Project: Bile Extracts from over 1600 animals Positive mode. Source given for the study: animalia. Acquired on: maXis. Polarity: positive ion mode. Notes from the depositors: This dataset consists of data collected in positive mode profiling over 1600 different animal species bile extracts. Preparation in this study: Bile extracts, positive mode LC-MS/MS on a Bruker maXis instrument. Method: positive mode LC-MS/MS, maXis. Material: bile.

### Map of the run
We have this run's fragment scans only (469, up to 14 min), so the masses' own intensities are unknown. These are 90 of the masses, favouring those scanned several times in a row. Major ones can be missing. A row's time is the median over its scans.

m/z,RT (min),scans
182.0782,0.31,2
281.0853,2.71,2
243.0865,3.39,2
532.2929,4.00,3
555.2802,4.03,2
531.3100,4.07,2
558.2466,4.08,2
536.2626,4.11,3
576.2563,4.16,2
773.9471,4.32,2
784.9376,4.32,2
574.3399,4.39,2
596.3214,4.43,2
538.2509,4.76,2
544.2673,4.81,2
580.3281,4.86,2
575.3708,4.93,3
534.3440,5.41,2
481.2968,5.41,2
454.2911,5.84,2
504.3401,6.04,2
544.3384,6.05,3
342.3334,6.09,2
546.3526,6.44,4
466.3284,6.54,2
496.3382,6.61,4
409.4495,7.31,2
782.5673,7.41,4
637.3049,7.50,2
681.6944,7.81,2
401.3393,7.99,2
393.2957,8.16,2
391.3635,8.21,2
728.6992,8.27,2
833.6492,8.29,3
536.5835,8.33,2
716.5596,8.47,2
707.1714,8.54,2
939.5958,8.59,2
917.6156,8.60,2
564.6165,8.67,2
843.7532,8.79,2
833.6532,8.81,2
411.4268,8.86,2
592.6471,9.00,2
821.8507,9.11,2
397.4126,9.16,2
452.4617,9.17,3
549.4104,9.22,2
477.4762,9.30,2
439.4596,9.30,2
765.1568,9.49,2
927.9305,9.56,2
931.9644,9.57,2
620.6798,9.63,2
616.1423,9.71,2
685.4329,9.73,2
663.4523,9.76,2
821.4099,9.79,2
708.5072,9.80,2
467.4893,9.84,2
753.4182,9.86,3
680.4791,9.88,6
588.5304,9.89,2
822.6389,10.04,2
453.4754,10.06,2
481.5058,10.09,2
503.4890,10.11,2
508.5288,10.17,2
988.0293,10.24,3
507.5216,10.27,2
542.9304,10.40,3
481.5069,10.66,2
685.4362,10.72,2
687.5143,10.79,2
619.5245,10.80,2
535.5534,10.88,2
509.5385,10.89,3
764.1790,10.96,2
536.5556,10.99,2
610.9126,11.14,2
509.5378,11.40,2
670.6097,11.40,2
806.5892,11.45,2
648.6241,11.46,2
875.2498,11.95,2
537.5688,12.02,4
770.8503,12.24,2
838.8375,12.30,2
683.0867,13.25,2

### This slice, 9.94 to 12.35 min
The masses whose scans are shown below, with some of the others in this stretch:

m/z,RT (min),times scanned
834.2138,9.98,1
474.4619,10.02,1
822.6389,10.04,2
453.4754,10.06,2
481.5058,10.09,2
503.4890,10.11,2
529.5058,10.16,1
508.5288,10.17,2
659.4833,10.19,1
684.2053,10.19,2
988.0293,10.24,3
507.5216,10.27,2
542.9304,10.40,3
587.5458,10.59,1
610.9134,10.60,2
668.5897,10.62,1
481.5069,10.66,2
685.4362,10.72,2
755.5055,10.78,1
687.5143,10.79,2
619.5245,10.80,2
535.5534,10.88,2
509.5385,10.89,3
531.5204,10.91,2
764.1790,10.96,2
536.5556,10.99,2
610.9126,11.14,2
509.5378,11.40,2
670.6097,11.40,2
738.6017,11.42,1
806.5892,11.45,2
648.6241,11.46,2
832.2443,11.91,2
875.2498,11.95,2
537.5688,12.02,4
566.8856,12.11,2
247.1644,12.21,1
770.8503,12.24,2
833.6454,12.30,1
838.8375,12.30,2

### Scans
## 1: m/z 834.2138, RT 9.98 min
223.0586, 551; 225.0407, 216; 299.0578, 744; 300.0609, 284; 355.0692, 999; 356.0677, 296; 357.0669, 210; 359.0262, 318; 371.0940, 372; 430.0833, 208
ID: Reads as siloxane background ion.

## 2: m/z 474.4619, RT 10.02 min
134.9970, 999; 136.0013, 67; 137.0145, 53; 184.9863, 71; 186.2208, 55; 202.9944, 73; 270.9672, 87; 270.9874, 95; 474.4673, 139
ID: Tentative composition C30H61NNaO+. Another ion of the same compound would help confirm this. Much of the strong signal is not assigned to this ion.

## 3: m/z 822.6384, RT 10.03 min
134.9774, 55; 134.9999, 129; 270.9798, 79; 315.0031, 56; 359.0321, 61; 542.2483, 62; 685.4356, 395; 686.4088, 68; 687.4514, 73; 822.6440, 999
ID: Tentative composition C46H89NNaO9+. This scan alone may not settle the call.

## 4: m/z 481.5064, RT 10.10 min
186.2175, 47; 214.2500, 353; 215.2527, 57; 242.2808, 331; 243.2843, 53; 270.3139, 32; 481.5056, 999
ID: Tentative composition C31H65N2O+. This scan alone may not settle the call.

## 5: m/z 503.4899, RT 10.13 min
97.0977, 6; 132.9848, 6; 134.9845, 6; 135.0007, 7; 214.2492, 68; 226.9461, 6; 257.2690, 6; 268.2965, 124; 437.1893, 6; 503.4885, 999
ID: The ion is C31H64N2NaO+. Another ion of the same compound would help confirm this.

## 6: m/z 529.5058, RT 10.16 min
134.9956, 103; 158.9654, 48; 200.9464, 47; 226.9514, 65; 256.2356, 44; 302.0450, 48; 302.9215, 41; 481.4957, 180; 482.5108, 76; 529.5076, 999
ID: The ion is C33H66N2NaO+. Another ion of the same compound would help confirm this.

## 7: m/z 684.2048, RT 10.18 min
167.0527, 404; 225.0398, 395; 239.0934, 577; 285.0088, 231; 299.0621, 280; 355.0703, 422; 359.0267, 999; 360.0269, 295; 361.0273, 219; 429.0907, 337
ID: Reads as siloxane background ion.

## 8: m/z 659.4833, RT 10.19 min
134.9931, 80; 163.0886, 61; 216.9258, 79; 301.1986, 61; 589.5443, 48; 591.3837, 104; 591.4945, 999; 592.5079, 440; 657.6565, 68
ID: Formula candidates: C38H68NaO7+ 0.14. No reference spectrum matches.

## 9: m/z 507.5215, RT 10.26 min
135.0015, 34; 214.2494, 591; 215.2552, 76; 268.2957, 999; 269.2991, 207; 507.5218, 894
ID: The ion is C33H67N2O+. This scan alone may not settle the call. Much of the strong signal is not assigned to this ion.

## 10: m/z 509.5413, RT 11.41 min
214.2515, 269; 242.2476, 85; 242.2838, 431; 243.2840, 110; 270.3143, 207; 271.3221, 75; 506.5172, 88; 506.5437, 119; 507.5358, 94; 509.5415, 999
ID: Likely formula C33H68N2O ([M+H]+, ion C33H69N2O+).
Assigned peaks: m/z 214.2515 C14H32N+; m/z 242.2476 C15H32NO+; m/z 242.2838 C16H36N+; m/z 270.3143 C18H40N+
Chance of each structure for C33H68N2O [M+H]+: 0.46 1-octadecyl-3-tetradecylurea, CCCCCCCCCCCCCCCCCCNC(=O)NCCCCCCCCCCCCCC; 0.22 1,3-dihexadecylurea, CCCCCCCCCCCCCCCCNC(=O)NCCCCCCCCCCCCCCCC; 0.32 not listed

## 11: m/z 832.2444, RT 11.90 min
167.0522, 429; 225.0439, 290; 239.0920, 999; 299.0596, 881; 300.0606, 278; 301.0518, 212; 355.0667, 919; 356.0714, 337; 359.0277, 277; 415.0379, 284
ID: Reads as siloxane background ion. This scan alone may not settle the call.

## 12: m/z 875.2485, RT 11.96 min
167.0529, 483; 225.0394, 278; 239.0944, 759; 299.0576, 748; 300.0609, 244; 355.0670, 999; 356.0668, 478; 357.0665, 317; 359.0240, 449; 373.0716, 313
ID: Reads as siloxane background ion.

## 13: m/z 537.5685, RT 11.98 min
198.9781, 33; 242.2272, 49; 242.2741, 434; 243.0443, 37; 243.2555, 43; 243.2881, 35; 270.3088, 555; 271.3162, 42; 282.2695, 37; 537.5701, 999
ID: The ion is C35H73N2O+. This scan alone may not settle the call.

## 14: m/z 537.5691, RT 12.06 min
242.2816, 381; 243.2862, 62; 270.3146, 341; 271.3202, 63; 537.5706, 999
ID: The ion is C35H73N2O+.

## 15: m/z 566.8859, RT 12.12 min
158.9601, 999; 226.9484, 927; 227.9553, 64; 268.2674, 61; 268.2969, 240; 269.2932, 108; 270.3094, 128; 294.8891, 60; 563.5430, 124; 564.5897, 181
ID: Reads as salt cluster ion.

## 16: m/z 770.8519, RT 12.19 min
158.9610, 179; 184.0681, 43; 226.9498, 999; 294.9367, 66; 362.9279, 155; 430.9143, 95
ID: Reads as salt cluster ion. This scan alone may not settle the call.

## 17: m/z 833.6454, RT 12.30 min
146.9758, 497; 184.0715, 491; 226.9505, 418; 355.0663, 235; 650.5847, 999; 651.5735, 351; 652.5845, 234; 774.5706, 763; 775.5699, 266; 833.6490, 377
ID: A weak lead: SM 42:3;O2, C47H91N2O6P, [M+Na]+.

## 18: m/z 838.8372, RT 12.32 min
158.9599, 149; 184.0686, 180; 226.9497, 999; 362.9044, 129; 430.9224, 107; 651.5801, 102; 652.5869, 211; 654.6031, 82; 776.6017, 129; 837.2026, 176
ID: Reads as salt cluster ion. This scan alone may not settle the call.

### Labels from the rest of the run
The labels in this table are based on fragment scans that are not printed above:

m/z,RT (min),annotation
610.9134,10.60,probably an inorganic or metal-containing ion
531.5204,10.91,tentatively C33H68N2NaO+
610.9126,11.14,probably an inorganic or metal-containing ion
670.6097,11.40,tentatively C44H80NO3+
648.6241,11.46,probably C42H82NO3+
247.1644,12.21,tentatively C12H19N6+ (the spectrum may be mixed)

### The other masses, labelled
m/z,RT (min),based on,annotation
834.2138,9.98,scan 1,probably a siloxane background ion
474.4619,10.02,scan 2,tentatively C30H61NNaO+ (the spectrum may be mixed)
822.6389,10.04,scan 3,tentatively C46H89NNaO9+
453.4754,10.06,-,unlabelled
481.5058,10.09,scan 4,tentatively C31H65N2O+
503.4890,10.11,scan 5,probably C31H64N2NaO+
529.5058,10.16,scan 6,probably C33H66N2NaO+
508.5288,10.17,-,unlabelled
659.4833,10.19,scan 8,unlabelled
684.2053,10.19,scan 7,probably a siloxane background ion
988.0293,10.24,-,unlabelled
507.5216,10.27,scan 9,probably C33H67N2O+ (the spectrum may be mixed)
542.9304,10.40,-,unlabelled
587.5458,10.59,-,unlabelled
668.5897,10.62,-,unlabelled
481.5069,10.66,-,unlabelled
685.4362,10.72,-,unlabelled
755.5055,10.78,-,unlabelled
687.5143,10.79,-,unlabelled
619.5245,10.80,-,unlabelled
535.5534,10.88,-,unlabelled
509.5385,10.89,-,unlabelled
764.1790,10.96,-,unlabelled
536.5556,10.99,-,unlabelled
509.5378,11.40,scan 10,probably C33H68N2O [M+H]+
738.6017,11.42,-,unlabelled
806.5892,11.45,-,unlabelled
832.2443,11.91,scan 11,probably a siloxane background ion
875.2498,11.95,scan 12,probably a siloxane background ion
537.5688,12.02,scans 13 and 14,probably C35H73N2O+
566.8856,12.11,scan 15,probably a salt cluster ion
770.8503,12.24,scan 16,probably a salt cluster ion
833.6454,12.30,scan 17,"tentatively SM 42:3;O2, C47H91N2O6P [M+Na]+"
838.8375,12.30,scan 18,probably a salt cluster ion